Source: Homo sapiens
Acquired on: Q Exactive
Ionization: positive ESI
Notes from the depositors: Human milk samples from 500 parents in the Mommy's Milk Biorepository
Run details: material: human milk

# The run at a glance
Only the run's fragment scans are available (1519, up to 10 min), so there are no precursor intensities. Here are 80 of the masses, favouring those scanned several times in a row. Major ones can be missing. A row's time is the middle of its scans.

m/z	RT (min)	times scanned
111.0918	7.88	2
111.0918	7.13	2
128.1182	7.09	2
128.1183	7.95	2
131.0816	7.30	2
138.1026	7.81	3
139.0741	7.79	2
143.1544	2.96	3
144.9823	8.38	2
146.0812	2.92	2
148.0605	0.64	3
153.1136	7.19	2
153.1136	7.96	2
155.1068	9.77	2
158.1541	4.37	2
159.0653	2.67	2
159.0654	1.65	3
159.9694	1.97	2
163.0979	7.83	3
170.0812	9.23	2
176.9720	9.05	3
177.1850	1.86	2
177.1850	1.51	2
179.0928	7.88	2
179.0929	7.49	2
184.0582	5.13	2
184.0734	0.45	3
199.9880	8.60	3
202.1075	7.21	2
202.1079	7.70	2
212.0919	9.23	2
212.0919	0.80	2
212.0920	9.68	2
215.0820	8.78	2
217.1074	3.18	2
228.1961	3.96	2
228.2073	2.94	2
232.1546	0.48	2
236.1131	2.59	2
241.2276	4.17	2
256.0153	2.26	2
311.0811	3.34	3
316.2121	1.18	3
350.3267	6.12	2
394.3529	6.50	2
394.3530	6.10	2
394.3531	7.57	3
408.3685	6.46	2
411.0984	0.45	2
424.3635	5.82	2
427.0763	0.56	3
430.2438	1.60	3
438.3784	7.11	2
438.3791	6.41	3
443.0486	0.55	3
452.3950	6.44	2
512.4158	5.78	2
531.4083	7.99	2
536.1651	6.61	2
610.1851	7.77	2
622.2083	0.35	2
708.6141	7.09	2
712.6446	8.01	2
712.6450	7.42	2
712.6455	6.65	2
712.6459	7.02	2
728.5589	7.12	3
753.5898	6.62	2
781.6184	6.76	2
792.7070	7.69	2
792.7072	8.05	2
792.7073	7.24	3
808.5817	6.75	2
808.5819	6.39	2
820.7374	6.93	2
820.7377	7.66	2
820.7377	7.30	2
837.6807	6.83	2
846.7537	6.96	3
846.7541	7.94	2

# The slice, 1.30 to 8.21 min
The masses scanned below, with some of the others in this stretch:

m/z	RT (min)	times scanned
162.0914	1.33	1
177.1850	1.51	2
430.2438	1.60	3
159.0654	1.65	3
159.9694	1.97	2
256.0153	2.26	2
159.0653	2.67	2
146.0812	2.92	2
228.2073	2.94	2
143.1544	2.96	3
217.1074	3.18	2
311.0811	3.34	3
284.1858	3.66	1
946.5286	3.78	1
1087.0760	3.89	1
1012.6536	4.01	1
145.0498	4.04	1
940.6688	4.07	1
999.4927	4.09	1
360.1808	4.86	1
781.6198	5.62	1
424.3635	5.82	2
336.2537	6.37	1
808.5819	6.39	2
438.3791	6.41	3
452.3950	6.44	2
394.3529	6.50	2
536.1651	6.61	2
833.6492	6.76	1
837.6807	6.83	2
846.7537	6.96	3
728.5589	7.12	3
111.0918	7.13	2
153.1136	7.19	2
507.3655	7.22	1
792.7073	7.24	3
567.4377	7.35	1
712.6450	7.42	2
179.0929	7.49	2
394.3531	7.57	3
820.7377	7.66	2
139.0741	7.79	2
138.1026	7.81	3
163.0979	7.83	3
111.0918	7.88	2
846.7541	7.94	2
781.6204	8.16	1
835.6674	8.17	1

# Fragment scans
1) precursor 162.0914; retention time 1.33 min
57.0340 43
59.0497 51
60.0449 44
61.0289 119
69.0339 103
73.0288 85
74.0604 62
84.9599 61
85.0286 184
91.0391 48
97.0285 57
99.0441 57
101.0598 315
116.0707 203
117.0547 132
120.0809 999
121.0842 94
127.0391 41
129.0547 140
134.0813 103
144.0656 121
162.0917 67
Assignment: C10H12NO+; most likely C10H11NO as [M+H]+. No structure assigned. Much of the strong signal is not assigned to this ion.

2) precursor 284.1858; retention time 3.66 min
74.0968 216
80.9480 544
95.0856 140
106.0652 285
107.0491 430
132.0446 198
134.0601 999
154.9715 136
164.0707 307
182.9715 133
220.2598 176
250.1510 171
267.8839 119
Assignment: Best ion formula, uncertain: C15H26NO4+. (p = 0.87).
Annotated peaks:
  74.0968: C4H12N+
  95.0856: C7H11+
  106.0652: C7H8N+
  107.0491: C7H7O+
  132.0446: C8H6NO+
  134.0601: C8H8NO+

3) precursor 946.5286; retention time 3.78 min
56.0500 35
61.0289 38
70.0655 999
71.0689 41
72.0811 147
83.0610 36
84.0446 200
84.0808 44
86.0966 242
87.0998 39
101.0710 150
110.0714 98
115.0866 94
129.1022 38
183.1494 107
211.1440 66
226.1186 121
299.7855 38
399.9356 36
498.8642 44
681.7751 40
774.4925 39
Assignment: Fragments with one fitting formula: 115.0866 C5H11N2O+, 110.0714 C5H8N3+, 101.0710 C4H9N2O+, 86.0966 C5H12N+, 84.0446 C4H6NO+, 72.0811 C4H10N+, 70.0655 C4H8N+. Possible markers: 86.0966 (leucine or isoleucine immonium), 84.0446 (glutamate or glutamine fragment), 70.0655 (proline immonium).

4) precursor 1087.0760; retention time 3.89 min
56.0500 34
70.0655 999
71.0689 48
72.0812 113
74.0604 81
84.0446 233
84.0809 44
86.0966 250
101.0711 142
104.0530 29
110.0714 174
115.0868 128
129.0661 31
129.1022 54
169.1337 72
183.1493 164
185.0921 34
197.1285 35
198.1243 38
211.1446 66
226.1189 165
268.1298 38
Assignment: Fragments with one fitting formula: 169.1337 C9H17N2O+, 129.1022 C6H13N2O+, 115.0868 C5H11N2O+, 110.0714 C5H8N3+, 101.0711 C4H9N2O+, 86.0966 C5H12N+, 84.0446 C4H6NO+, 74.0604 C3H8NO+, 72.0812 C4H10N+, 70.0655 C4H8N+. Possible markers: 110.0714 (histidine immonium), 86.0966 (leucine or isoleucine immonium), 84.0446 (glutamate or glutamine fragment).

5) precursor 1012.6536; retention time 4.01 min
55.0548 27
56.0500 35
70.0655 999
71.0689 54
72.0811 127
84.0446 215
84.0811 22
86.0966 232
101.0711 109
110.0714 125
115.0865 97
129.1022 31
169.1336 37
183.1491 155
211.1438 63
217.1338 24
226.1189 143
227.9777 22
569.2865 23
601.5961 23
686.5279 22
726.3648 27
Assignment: Fragments with one fitting formula: 115.0865 C5H11N2O+, 110.0714 C5H8N3+, 101.0711 C4H9N2O+, 86.0966 C5H12N+, 84.0446 C4H6NO+, 72.0811 C4H10N+, 70.0655 C4H8N+. Possible markers: 86.0966 (leucine or isoleucine immonium), 84.0446 (glutamate or glutamine fragment), 70.0655 (proline immonium).

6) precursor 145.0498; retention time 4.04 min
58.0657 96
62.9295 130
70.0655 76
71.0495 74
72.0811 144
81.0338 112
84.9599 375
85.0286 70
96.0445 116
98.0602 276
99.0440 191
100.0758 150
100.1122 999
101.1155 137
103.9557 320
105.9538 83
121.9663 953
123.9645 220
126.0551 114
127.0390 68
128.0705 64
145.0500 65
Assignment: Composition C6H9O4+; not identified further. Much of the strong signal is not assigned to this ion.

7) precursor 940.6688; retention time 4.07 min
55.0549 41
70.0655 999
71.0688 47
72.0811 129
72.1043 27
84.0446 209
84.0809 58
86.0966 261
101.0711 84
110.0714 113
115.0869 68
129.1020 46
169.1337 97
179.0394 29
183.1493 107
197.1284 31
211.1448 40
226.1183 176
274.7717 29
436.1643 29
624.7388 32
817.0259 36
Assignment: Fragments with one fitting formula: 169.1337 C9H17N2O+, 115.0869 C5H11N2O+, 110.0714 C5H8N3+, 101.0711 C4H9N2O+, 86.0966 C5H12N+, 84.0809 C5H10N+, 84.0446 C4H6NO+, 72.0811 C4H10N+, 70.0655 C4H8N+. Possible markers: 86.0966 (leucine or isoleucine immonium), 84.0446 (glutamate or glutamine fragment), 70.0655 (proline immonium).

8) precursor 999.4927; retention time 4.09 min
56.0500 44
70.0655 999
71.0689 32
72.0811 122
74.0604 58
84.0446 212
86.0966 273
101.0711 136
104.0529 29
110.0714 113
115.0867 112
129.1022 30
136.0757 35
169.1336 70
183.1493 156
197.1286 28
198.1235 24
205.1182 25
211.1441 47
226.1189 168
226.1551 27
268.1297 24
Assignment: Fragments with one fitting formula: 169.1336 C9H17N2O+, 115.0867 C5H11N2O+, 110.0714 C5H8N3+, 101.0711 C4H9N2O+, 86.0966 C5H12N+, 84.0446 C4H6NO+, 74.0604 C3H8NO+, 72.0811 C4H10N+, 70.0655 C4H8N+. Possible markers: 86.0966 (leucine or isoleucine immonium), 84.0446 (glutamate or glutamine fragment), 70.0655 (proline immonium).

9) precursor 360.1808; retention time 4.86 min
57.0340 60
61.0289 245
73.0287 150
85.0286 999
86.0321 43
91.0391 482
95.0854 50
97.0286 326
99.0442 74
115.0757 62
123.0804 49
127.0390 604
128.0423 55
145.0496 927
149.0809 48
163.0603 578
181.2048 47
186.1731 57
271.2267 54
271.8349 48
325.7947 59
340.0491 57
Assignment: Best ion formula, uncertain: C20H26NO5+. A better scan would help confirm this. (p = 0.78).
Annotated peaks:
  57.0340: C3H5O+
  61.0289: C2H5O2+
  73.0287: C3H5O2+
  85.0286: C4H5O2+
  91.0391: C3H7O3+
  95.0854: C7H11+
  97.0286: C5H5O2+
  99.0442: C5H7O2+
  115.0757: C6H11O2+
  123.0804: C8H11O+
  127.0390: C6H7O3+
  145.0496: C6H9O4+
  149.0809: C6H13O4+
  163.0603: C6H11O5+

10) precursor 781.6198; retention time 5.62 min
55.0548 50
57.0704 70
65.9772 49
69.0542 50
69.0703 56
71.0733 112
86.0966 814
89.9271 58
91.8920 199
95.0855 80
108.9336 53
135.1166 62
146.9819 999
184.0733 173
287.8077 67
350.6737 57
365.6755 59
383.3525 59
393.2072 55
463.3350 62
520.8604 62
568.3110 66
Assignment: Fragments with one fitting formula: 135.1166 C10H15+, 95.0855 C7H11+, 86.0966 C5H12N+, 69.0703 C5H9+, 57.0704 C4H9+.

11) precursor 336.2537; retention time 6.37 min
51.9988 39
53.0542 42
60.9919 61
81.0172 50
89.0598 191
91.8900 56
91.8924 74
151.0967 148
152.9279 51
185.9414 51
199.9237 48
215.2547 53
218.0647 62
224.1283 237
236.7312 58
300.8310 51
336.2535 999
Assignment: Best ion formula, uncertain: C20H34NO3+.

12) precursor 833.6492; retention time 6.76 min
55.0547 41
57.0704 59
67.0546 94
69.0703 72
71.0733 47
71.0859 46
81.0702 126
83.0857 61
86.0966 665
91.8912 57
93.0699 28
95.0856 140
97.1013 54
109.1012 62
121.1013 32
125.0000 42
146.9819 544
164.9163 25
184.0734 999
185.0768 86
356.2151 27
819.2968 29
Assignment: Best ion formula, uncertain: C47H91N2NaO6P+. (p = 0.69).
Annotated peaks:
  55.0547: C4H7+
  57.0704: C4H9+
  67.0546: C5H7+
  69.0703: C5H9+
  71.0859: C5H11+
  81.0702: C6H9+
  83.0857: C6H11+
  86.0966: C5H12N+
  95.0856: C7H11+
  97.1013: C7H13+
  109.1012: C8H13+
  146.9819: C2H5NaO4P+

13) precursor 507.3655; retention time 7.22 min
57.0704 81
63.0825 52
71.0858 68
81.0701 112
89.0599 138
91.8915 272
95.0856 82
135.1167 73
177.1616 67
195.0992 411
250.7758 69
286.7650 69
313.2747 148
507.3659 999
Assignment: Best ion formula, uncertain: C28H52NaO6+.
Annotated peaks:
  57.0704: C4H9+
  71.0858: C5H11+
  81.0701: C6H9+
  95.0856: C7H11+
  135.1167: C10H15+
  195.0992: C9H16NaO3+
  313.2747: C19H37O3+
  507.3659: C28H52NaO6+ precursor

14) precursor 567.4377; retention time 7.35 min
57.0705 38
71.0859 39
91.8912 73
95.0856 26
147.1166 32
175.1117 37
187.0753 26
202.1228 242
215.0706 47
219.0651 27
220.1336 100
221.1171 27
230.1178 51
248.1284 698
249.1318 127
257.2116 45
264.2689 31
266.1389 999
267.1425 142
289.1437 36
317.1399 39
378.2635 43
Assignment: Best ion formula, uncertain: C32H59N2O6+. A better scan would help confirm this. (p = 0.72).
Annotated peaks:
  202.1228: C13H16NO+
  215.0706: C13H11O3+
  220.1336: C13H18NO2+
  230.1178: C14H16NO2+
  248.1284: C14H18NO3+
  257.2116: C15H29O3+
  266.1389: C14H20NO4+
  378.2635: C22H36NO4+

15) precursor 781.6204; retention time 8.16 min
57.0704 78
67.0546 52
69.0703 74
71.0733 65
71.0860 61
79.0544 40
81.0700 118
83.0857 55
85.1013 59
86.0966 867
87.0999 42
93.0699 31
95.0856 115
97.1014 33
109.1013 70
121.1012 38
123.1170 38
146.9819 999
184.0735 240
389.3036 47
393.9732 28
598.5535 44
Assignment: Fragments with one fitting formula: 109.1013 C8H13+, 95.0856 C7H11+, 86.0966 C5H12N+, 85.1013 C6H13+, 83.0857 C6H11+, 81.0700 C6H9+, 71.0860 C5H11+, 69.0703 C5H9+, 67.0546 C5H7+.

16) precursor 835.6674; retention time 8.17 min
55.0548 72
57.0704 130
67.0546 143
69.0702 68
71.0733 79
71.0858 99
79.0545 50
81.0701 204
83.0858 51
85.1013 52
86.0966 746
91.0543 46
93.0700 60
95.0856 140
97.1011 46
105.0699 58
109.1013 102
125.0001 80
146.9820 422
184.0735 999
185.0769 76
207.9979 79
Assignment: Fragments with one fitting formula: 109.1013 C8H13+, 105.0699 C8H9+, 95.0856 C7H11+, 93.0700 C7H9+, 86.0966 C5H12N+, 85.1013 C6H13+, 83.0858 C6H11+, 81.0701 C6H9+, 71.0858 C5H11+, 69.0702 C5H9+, 67.0546 C5H7+.

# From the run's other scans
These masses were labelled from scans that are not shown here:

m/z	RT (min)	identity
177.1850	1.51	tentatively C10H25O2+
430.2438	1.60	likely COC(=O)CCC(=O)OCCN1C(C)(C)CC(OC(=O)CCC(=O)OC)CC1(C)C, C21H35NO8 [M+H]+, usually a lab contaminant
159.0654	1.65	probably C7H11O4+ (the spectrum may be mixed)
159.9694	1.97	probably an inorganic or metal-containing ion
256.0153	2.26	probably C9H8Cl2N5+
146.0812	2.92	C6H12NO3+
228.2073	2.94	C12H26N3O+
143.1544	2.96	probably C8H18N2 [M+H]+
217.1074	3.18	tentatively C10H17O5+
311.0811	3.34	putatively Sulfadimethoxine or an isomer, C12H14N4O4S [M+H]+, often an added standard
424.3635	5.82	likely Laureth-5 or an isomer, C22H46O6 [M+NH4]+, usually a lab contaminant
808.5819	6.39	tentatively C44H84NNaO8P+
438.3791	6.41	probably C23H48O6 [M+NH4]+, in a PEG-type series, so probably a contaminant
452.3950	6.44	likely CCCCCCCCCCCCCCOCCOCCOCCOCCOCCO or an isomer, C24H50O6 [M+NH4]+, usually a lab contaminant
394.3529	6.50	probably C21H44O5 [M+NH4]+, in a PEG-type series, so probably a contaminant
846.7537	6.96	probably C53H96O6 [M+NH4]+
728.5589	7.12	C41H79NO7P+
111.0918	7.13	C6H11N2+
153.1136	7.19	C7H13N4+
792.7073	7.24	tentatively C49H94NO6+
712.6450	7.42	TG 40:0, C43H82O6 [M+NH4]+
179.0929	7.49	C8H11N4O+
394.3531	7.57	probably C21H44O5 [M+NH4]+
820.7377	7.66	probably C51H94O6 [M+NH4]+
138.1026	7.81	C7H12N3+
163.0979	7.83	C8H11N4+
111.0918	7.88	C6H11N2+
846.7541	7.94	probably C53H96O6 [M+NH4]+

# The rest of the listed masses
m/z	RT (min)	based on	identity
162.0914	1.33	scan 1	probably C10H11NO [M+H]+ (the spectrum may be mixed)
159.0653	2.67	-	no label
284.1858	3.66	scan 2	tentatively C15H26NO4+
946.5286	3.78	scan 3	no label
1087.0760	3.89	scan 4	no label
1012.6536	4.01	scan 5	no label
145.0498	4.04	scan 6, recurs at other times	probably C6H9O4+ (the spectrum may be mixed) (perhaps background, or a peak's tail)
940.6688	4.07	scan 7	no label
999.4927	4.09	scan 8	no label
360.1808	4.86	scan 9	tentatively C20H26NO5+
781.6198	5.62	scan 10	no label
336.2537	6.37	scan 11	tentatively C20H34NO3+
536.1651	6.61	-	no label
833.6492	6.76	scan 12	tentatively C47H91N2NaO6P+
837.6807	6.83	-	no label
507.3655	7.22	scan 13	tentatively C28H52NaO6+
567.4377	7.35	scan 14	tentatively C32H59N2O6+
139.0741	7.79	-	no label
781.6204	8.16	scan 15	no label
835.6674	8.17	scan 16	no label